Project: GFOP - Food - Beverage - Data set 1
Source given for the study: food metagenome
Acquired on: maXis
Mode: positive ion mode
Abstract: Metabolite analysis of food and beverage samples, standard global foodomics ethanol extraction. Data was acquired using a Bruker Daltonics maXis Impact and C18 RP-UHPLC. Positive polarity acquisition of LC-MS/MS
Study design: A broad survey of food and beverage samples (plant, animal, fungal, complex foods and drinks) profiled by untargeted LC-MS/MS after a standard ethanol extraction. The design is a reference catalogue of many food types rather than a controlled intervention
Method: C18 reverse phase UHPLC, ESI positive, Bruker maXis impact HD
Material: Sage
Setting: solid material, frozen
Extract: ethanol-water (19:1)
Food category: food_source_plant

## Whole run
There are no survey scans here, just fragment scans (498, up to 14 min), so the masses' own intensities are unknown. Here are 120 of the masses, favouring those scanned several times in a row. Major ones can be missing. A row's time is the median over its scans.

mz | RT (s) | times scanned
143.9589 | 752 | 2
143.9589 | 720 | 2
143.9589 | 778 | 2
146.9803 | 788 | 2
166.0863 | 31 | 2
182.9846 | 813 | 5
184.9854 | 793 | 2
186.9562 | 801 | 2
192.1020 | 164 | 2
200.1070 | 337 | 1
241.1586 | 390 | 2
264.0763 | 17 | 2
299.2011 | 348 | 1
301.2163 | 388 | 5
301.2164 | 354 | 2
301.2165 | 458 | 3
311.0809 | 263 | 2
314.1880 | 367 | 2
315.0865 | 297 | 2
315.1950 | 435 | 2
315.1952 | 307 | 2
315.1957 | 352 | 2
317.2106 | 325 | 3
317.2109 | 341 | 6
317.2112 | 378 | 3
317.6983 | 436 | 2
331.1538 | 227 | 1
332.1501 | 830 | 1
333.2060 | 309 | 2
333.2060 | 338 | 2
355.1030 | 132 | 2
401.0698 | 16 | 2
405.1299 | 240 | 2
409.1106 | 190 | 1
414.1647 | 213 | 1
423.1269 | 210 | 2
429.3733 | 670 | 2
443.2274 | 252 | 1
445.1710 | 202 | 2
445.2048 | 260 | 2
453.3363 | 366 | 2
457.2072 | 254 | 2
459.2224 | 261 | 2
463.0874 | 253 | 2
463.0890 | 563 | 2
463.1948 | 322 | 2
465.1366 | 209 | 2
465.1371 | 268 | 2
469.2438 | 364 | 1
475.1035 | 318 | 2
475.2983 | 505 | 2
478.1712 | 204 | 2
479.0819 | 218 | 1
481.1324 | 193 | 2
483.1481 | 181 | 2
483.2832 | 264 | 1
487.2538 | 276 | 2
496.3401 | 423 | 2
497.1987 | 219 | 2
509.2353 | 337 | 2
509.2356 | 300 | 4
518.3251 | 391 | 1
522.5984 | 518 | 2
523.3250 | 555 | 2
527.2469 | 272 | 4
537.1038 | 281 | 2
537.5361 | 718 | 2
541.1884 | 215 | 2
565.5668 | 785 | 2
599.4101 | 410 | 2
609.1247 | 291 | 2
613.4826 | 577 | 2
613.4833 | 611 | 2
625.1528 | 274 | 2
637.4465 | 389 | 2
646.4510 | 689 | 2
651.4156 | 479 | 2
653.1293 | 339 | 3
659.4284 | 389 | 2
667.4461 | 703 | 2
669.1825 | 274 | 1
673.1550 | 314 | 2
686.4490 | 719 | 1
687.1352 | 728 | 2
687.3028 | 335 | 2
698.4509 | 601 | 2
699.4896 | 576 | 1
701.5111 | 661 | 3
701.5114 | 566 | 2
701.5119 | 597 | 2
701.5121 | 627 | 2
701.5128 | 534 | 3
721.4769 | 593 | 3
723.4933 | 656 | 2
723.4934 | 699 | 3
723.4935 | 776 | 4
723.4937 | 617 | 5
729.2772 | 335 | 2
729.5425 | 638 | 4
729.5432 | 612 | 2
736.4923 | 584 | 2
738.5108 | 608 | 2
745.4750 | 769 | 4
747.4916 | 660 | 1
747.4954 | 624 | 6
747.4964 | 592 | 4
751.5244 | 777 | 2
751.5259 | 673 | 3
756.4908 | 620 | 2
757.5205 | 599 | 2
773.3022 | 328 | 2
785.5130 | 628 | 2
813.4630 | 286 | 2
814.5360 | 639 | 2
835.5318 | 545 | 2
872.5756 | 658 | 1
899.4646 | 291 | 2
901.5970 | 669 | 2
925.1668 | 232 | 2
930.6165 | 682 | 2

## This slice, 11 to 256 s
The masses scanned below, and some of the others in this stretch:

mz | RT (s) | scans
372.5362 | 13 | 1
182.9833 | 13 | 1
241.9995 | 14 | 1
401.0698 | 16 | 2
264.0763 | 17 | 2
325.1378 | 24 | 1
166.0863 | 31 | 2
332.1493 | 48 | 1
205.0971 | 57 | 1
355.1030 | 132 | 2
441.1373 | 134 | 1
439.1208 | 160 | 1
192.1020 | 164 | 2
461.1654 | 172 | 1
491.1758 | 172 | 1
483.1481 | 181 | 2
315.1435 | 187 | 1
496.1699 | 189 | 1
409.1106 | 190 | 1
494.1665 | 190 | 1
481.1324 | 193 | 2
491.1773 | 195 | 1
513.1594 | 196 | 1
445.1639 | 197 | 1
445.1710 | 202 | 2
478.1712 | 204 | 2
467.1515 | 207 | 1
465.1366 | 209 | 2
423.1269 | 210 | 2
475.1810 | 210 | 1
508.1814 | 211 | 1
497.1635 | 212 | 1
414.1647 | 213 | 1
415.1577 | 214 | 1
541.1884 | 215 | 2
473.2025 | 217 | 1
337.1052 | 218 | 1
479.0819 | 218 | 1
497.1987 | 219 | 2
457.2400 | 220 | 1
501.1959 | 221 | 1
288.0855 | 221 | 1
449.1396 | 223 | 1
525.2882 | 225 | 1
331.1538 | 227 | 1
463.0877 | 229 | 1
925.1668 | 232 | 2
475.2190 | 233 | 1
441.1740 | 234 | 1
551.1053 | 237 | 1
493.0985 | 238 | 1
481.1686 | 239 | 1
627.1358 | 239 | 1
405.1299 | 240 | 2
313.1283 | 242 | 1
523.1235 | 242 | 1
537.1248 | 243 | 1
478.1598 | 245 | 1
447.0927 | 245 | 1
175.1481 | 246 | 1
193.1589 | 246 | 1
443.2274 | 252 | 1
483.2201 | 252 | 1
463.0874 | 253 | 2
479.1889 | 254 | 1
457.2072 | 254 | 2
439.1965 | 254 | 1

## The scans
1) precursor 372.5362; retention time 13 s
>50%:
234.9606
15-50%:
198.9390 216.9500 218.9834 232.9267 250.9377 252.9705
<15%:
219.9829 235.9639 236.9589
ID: Reads as inorganic or metal-containing ion. Confidence 0.65.

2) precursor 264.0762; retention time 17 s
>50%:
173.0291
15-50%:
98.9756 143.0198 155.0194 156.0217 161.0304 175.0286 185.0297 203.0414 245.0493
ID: Formula: undetermined. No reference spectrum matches.

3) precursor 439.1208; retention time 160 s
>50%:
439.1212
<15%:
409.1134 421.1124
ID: The ion is C18H24NaO11+. This scan alone may not settle the call.

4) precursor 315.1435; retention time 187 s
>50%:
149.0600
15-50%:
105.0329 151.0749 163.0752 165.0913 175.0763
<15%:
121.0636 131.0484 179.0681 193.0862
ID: Assigned product ions: 165.0913 C10H13O2+, 151.0749 C9H11O2+, 149.0600 C9H9O2+, 105.0329 C7H5O+. Best ion formula, uncertain: C15H23O7+. Confidence 0.80.

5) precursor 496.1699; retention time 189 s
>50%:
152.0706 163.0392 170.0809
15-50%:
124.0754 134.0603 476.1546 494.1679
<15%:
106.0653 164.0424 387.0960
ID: By mass alone: 152.0706 C8H10NO2+, 124.0754 C7H10NO+, 106.0653 C7H8N+. Candidate ion formulas, none certain: C23H27N3NaO8+, score 0.12. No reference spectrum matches.

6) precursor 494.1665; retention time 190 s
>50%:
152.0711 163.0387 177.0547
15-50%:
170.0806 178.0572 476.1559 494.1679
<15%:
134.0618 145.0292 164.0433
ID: Mass differences fit H2O to 476.1559. Ion C23H28NO11+, likely [M+H]+ of C23H27NO11; structure open. Confidence 0.84.
Structure candidates for C23H27NO11 [M+H]+, most likely first: Cc1ncc(COC2OC(COC(=O)C=Cc3ccc(O)c(O)c3)C(O)C(O)C2O)c(CO)c1O (in silico): 0.13 | other: 0.87

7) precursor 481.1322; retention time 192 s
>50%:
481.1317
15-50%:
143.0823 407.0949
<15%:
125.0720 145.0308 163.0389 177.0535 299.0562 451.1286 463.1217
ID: Mass differences fit H2O to 463.1217. Ion C20H26NaO12+, likely [M+Na]+ of C20H26O12; structure open. Confidence 0.88. Likely class: Organooxygen compounds. This scan alone may not settle the call.
Structure candidates for C20H26O12 [M+Na]+, most likely first: COc1cc(C=CCO)cc(OC)c1OC1OC(COC(=O)CC(=O)O)C(O)C(O)C1O (in silico): 0.16 | other: 0.84

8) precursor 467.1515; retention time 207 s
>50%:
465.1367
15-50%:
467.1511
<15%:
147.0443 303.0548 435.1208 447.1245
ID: Best ion formula, uncertain: C20H28NaO11+. This scan alone may not settle the call.

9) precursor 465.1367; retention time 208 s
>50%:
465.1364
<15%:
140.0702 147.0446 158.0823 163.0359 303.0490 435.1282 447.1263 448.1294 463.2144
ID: Mass differences fit H2O to 447.1263. Ion C20H26NaO11+, likely [M+Na]+ of C20H26O11; structure open.

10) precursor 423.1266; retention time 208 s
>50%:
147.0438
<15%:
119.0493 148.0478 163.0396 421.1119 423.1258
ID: Peaks explained: 163.0396 C9H7O3+, 147.0438 C9H7O2+, 119.0493 C8H7O+. [M+Na]+ of C18H24O10; a weak lead is Regaloside A, O=C(C=Cc1ccc(O)cc1)OCC(O)COC1OC(CO)C(O)C(O)C1O or something close to it. Confidence 0.64.
Structure candidates for C18H24O10 [M+Na]+, most likely first: Regaloside A, O=C(C=Cc1ccc(O)cc1)OCC(O)COC1OC(CO)C(O)C(O)C1O: 0.20 | Regaloside H, O=C(C=Cc1ccc(O)cc1)OC(CO)COC1OC(CO)C(O)C(O)C1O: 0.07 | Regaloside D, O=C(C=Cc1ccc(O)cc1)OCC(CO)OC1OC(CO)C(O)C(O)C1O: 0.06 | other: 0.67

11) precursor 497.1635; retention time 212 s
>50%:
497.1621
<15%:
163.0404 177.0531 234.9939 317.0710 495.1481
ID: The ion is C21H30NaO12+. This scan alone may not settle the call.

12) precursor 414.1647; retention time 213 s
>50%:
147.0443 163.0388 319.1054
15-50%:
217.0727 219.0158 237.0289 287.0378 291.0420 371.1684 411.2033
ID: Formula: undetermined. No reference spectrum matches.

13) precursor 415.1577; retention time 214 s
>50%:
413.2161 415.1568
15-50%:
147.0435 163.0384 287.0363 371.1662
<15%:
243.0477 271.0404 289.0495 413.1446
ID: Ion C17H28NaO10+, likely [M+Na]+ of C17H28O10; structure open. This scan alone may not settle the call. Confidence 0.92.
Structure candidates for C17H28O10 [M+Na]+, most likely first: C=CC(C)(C)OC1OC(COC(=O)CC(C)(O)CC(=O)O)C(O)C(O)C1O (in silico): 0.12 | CC(C)=CCOC1OC(COC(=O)CC(C)(O)CC(=O)O)C(O)C(O)C1O (in silico): 0.04 | other: 0.84

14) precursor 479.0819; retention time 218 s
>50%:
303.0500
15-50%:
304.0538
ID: Mass differences fit C6H8O6 to 303.0500. [M+H]+ of C21H18O13; a weak lead is Quercetin-3-O-glucuronide, O=C(O)C1OC(Oc2c(-c3ccc(O)c(O)c3)oc3cc(O)cc(O)c3c2=O)C(O)C(O)C1O or something close to it. Confidence 0.57.
Structure candidates for C21H18O13 [M+H]+, most likely first: Quercetin-3-O-glucuronide, O=C(O)C1OC(Oc2c(-c3ccc(O)c(O)c3)oc3cc(O)cc(O)c3c2=O)C(O)C(O)C1O: 0.10 | Quercetin 7-glucuronide, O=C(O)C1OC(Oc2cc(O)c3c(=O)c(O)c(-c4ccc(O)c(O)c4)oc3c2)C(O)C(O)C1O: 0.04 | other: 0.86

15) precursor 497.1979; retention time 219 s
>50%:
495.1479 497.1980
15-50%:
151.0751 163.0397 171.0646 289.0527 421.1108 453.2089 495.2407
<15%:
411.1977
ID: Mass differences fit CO2 to 453.2089, C3H2O3 to 411.1977. Ion C22H34NaO11+, likely [M+Na]+ of C22H34O11; structure open. This scan alone may not settle the call. Confidence 0.75.

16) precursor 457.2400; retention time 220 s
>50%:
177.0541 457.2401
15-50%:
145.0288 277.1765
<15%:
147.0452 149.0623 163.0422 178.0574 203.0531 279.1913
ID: Mass differences fit C6H12O6 to 277.1765. Ion C21H38NaO9+, likely [M+Na]+ of C21H38O9; structure open. This scan alone may not settle the call. Confidence 0.83.

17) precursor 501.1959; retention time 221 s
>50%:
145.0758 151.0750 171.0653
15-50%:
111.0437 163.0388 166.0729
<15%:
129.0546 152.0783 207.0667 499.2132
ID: Best ion formula, uncertain: C21H34NaO12+. This scan alone may not settle the call. Confidence 0.70.
Structure candidates for C21H34O12 [M+Na]+, most likely first: CC(C)(O)C1CC=C(C(=O)OC2OC(COC3OCC(O)C(O)C3O)C(O)C(O)C2O)CC1: 0.10 | other: 0.90

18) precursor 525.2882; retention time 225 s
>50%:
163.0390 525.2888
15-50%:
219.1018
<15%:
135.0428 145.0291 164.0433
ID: [M+Na]+ of C22H46O12; best candidate, uncertain: undecaethylene glycol, OCCOCCOCCOCCOCCOCCOCCOCCOCCOCCOCCO. Confidence 0.66. Likely class: Organooxygen compounds. This ion alone may not settle the call.

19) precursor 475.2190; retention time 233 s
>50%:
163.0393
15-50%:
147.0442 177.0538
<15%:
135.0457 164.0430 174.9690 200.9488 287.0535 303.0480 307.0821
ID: Best ion formula, uncertain: C22H35O11+. This scan alone may not settle the call. Confidence 0.61.

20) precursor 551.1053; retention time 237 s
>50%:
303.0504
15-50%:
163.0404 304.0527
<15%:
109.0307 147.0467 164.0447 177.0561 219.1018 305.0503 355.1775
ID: Fragment formulas: 305.0503 C11H13O10+, 303.0504 C15H11O7+, 219.1018 C13H15O3+. Likely Quercetin 3-O-malonylglucoside, O=C(O)CC(=O)OCC1OC(Oc2c(-c3ccc(O)c(O)c3)oc3cc(O)cc(O)c3c2=O)C(O)C(O)C1O or a close isomer (C24H22O15, [M+H]+). Confidence 0.86.

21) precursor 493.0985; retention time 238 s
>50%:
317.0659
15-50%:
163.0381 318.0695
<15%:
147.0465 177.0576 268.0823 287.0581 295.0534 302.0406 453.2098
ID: Fragments: 317.0659 C16H13O7+, 163.0381 C9H7O3+. The ion is C22H21O13+. Confidence 1.00. Likely class: Flavonoids.
Structure candidates for C22H20O13 [M+H]+, most likely first: COc1cc(-c2oc3cc(O)cc(O)c3c(=O)c2OC2OC(C(=O)O)C(O)C(O)C2O)ccc1O: 0.10 | COc1c(OC2OC(C(=O)O)C(O)C(O)C2O)cc2oc(-c3ccc(O)c(O)c3)cc(=O)c2c1O: 0.03 | other: 0.87

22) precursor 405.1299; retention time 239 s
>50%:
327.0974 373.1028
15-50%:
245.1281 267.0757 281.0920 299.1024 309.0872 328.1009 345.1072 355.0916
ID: Mass differences fit CH4O to 373.1028. Ion C19H21N2O8+, likely [M+H]+ of C19H20N2O8; structure open. Confidence 0.83.

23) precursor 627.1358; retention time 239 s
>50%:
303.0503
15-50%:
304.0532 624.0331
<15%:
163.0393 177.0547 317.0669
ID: Fragments: 303.0503 C15H11O7+, 177.0547 C10H9O3+. The ion is C30H27O15+. Confidence 0.98.

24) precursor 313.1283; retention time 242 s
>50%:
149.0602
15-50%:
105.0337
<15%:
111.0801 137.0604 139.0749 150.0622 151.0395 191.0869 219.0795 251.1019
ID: Ion C15H21O7+, likely [M+H]+ of C15H20O7; structure open. Confidence 0.83.
Structure candidates for C15H20O7 [M+H]+, most likely first: 2-[2-[2-(2-benzoyloxyethoxy)ethoxy]ethoxy]acetic acid, O=C(O)COCCOCCOCCOC(=O)c1ccccc1: 0.19 | other: 0.81

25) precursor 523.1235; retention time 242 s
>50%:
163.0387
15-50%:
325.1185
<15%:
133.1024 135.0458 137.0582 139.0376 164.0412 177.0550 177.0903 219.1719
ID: Ion C27H23O11+, likely [M+H]+ of C27H22O11; structure open. This scan alone may not settle the call. Confidence 0.74.

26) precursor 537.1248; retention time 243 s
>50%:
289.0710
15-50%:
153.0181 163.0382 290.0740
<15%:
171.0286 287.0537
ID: Fragments: 289.0710 C15H13O6+, 163.0382 C9H7O3+, 153.0181 C7H5O4+. The ion is C24H25O14+. Confidence 1.00.

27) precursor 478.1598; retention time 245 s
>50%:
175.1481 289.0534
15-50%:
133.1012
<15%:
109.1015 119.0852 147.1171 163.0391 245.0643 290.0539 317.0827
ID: By mass alone: 147.1171 C11H15+, 133.1012 C10H13+, 119.0852 C9H11+, 109.1015 C8H13+. Formula: undetermined. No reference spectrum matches.

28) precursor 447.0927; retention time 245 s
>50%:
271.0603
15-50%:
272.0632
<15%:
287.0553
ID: Mass differences fit C6H8O6 to 271.0603. Fragments: 287.0553 C15H11O6+, 271.0603 C15H11O5+. Likely apigenin-7-O-glucuronide, O=C(O)C1OC(Oc2cc(O)c3c(=O)cc(-c4ccc(O)cc4)oc3c2)C(O)C(O)C1O or a close isomer (C21H18O11, [M+H]+). Confidence 0.77. Likely class: Flavonoids.
Structure candidates for C21H18O11 [M+H]+, most likely first: apigenin-7-O-glucuronide, O=C(O)C1OC(Oc2cc(O)c3c(=O)cc(-c4ccc(O)cc4)oc3c2)C(O)C(O)C1O: 0.18 | baicalin, O=C(O)C1OC(Oc2cc3oc(-c4ccccc4)cc(=O)c3c(O)c2O)C(O)C(O)C1O: 0.08 | other: 0.74

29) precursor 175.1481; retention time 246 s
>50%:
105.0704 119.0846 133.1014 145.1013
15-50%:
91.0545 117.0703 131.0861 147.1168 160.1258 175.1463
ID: The ion is C13H19+. Confidence 0.99.

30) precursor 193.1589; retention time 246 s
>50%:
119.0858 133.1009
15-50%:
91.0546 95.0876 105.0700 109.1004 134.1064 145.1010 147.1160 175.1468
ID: Mass differences fit C2H6O to 147.1160. Ion C13H21O+, likely [M+H]+ of C13H20O; structure open. Confidence 0.76.

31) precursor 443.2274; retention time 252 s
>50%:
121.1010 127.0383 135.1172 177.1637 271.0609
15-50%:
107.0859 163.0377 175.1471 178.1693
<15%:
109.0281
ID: Fragments: 177.1637 C13H21+, 135.1172 C10H15+, 127.0383 C6H7O3+, 121.1010 C9H13+. Ion C22H35O9+, likely [M+H]+ of C22H34O9; structure open. Confidence 0.74.

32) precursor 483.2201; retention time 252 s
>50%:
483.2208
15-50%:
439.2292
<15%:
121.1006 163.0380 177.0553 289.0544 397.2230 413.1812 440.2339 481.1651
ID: Mass differences fit CO2 to 439.2292. Ion C22H36NaO10+, likely [M+Na]+ of C22H36O10; structure open. This scan alone may not settle the call. Confidence 0.92.

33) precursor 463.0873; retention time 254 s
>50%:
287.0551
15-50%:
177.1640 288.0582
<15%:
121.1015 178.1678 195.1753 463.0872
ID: Mass differences fit C6H8O6 to 287.0551. Likely Luteolin 7-glucuronide, O=C(O)C1OC(Oc2cc(O)c3c(=O)cc(-c4ccc(O)c(O)c4)oc3c2)C(O)C(O)C1O or a close isomer (C21H18O12, [M+H]+). Confidence 0.76.

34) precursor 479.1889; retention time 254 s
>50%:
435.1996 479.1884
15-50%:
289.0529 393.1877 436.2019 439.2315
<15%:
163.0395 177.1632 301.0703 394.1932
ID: Mass differences fit CO2 to 435.1996, C3H2O3 to 393.1877. Ion C22H32NaO10+, likely [M+Na]+ of C22H32O10; structure open. This scan alone may not settle the call. Confidence 0.76.
Structure candidates for C22H32O10 [M+Na]+, most likely first: CC1=CC(=O)CC(C)(C)C1C=CC(C)OC1OC(COC(=O)CC(=O)O)C(O)C(O)C1O (in silico): 0.10 | other: 0.90

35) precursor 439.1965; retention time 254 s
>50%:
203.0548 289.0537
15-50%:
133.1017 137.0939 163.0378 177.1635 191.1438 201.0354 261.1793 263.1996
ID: Best ion formula, uncertain: C23H27N4O5+. This scan alone may not settle the call.

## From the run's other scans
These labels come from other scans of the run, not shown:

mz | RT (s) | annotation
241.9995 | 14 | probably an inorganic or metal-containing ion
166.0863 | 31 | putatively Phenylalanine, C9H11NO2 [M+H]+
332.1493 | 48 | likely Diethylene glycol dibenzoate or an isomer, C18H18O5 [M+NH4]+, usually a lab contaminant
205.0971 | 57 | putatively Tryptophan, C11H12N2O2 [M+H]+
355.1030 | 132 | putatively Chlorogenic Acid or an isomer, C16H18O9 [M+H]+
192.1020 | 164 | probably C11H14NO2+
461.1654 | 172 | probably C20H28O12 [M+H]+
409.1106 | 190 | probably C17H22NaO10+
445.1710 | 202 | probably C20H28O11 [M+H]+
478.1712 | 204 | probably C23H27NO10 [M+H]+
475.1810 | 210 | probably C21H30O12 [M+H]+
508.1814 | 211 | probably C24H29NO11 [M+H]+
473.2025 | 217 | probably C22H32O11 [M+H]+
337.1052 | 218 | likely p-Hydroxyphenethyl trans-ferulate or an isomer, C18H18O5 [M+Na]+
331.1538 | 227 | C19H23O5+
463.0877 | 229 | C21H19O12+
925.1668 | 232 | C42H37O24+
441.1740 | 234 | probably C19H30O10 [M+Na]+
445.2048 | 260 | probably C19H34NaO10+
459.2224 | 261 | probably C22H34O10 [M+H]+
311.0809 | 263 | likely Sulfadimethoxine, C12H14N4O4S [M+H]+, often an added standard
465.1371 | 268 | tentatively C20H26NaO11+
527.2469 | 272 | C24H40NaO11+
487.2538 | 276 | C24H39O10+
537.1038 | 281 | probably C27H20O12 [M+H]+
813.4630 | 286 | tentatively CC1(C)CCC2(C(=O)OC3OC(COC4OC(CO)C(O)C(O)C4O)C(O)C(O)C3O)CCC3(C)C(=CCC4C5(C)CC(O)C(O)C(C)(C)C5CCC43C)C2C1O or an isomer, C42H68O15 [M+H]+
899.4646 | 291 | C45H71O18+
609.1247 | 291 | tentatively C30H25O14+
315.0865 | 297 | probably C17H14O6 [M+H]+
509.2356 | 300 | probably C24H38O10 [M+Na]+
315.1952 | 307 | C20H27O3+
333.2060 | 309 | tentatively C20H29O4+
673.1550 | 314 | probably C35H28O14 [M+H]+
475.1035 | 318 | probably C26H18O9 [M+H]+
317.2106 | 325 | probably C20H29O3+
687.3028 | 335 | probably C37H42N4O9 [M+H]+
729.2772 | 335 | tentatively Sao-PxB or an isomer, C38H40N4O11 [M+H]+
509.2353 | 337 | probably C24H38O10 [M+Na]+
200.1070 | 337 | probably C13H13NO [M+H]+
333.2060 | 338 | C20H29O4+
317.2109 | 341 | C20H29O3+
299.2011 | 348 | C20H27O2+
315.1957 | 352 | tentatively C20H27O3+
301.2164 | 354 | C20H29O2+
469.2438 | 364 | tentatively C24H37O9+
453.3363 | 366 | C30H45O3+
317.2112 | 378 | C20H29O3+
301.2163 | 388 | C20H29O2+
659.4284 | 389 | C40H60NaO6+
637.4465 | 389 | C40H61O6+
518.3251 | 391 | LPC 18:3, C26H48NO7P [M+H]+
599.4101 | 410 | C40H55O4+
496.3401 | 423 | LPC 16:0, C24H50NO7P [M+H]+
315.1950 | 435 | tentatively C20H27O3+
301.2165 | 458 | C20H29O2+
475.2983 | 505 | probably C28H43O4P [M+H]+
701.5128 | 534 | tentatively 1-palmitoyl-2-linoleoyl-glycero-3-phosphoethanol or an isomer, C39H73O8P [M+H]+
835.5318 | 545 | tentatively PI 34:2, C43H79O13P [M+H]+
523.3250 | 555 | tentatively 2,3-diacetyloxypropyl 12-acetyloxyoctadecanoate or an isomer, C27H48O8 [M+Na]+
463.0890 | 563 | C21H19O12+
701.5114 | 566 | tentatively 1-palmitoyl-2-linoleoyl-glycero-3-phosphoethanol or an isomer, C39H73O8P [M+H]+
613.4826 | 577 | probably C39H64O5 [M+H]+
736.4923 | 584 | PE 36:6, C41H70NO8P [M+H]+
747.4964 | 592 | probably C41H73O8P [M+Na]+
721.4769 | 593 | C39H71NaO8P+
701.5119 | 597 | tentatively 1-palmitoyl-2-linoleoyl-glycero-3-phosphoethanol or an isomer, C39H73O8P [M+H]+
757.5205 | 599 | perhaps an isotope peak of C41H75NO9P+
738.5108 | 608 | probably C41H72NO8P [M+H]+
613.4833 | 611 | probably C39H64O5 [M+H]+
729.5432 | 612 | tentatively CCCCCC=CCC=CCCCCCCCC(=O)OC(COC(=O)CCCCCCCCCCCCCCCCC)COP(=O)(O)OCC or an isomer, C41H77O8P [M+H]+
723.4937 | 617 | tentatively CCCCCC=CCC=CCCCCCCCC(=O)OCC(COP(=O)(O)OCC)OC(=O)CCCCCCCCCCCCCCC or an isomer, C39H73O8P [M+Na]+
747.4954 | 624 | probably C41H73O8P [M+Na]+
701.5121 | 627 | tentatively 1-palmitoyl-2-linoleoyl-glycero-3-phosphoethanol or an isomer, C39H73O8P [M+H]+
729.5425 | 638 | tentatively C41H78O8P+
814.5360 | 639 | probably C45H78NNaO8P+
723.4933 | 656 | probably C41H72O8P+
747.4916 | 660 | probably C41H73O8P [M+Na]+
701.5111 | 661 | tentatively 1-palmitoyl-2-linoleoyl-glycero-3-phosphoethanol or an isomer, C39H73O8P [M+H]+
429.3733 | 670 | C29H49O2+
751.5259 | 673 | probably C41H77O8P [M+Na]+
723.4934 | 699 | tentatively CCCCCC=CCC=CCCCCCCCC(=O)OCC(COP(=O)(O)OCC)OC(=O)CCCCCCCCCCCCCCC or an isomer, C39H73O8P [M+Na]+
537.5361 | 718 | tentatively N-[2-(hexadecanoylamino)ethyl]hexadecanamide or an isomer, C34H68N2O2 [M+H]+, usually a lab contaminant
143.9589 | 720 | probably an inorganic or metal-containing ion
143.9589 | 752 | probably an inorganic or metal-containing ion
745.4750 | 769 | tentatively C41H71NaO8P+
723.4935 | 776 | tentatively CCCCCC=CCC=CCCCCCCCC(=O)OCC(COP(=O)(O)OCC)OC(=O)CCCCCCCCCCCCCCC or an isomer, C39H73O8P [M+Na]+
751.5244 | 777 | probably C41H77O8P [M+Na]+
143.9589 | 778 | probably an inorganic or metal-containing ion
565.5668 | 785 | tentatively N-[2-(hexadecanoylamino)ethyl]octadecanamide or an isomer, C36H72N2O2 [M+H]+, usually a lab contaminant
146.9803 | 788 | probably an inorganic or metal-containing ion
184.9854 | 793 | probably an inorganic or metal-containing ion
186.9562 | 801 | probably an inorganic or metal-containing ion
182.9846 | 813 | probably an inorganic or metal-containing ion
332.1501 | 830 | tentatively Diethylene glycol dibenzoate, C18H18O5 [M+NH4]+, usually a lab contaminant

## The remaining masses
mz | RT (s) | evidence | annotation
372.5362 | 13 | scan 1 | probably an inorganic or metal-containing ion
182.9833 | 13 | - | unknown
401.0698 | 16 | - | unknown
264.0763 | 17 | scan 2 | unknown
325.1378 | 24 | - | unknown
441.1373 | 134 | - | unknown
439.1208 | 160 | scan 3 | probably C18H24NaO11+
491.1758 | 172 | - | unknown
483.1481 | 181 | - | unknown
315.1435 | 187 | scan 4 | tentatively C15H23O7+
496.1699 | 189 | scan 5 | unknown
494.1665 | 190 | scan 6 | probably C23H27NO11 [M+H]+
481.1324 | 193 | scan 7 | probably C20H26O12 [M+Na]+
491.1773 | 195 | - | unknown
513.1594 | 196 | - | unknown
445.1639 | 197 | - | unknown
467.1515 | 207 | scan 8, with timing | probably [M+Na]+ of the molecule that gives 445.1710 (C20H28O11)
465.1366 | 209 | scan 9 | probably C20H26O11 [M+Na]+
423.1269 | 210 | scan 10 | tentatively Regaloside A or an isomer, C18H24O10 [M+Na]+
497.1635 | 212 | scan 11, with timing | probably [M+Na]+ of the molecule that gives 475.1810 (C21H30O12)
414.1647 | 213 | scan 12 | unknown
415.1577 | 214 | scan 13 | probably C17H28O10 [M+Na]+
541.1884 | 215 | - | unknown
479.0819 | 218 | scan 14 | tentatively Quercetin-3-O-glucuronide or an isomer, C21H18O13 [M+H]+
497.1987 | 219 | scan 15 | probably C22H34O11 [M+Na]+
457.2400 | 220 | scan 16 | probably C21H38O9 [M+Na]+
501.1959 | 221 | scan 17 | tentatively C21H34NaO12+
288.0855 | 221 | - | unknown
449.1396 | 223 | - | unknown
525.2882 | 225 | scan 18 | tentatively undecaethylene glycol, C22H46O12 [M+Na]+, usually a lab contaminant
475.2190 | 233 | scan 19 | tentatively C22H35O11+
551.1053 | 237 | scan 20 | likely Quercetin 3-O-malonylglucoside or an isomer, C24H22O15 [M+H]+
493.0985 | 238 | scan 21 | C22H21O13+
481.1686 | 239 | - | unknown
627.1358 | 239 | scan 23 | C30H27O15+
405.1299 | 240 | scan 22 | probably C19H20N2O8 [M+H]+
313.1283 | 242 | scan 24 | probably C15H20O7 [M+H]+
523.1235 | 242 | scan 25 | probably C27H22O11 [M+H]+
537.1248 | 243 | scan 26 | C24H25O14+
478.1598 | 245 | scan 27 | unknown
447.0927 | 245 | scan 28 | likely apigenin-7-O-glucuronide or an isomer, C21H18O11 [M+H]+
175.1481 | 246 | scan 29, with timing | probably [M+H-H2O]+ of the molecule that gives 193.1589 (C13H20O)
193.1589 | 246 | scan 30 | probably C13H20O [M+H]+
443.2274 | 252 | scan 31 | probably C22H34O9 [M+H]+
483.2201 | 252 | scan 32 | probably C22H36O10 [M+Na]+
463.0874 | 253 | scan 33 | likely Luteolin 7-glucuronide or an isomer, C21H18O12 [M+H]+
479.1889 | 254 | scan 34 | probably C22H32O10 [M+Na]+
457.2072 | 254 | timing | probably [M+H]+ of the molecule that gives 479.1889 (C22H32O10)
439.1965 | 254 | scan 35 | tentatively C23H27N4O5+
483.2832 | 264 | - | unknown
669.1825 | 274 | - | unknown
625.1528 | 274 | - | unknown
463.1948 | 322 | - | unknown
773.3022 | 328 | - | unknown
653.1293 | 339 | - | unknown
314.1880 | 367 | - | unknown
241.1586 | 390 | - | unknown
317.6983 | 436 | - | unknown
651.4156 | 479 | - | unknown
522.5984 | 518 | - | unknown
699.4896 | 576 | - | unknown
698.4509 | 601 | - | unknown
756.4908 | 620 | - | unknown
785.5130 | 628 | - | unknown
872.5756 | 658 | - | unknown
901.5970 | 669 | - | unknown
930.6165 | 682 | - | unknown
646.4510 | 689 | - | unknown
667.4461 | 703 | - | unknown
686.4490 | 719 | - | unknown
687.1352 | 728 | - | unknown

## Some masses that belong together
- At 202 s, 2 masses probably come from one molecule, C20H28O11: 445.1710 [M+H]+ and 467.1515 [M+Na]+.
- At 210 s, 2 masses probably come from one molecule, C21H30O12: 475.1810 [M+H]+ and 497.1635 [M+Na]+.
- At 246 s, 2 masses probably come from one molecule, C13H20O: 193.1589 [M+H]+ and 175.1481 [M+H-H2O]+.
- At 254 s, 2 masses probably come from one molecule, C22H32O10: 479.1889 [M+Na]+ and 457.2072 [M+H]+.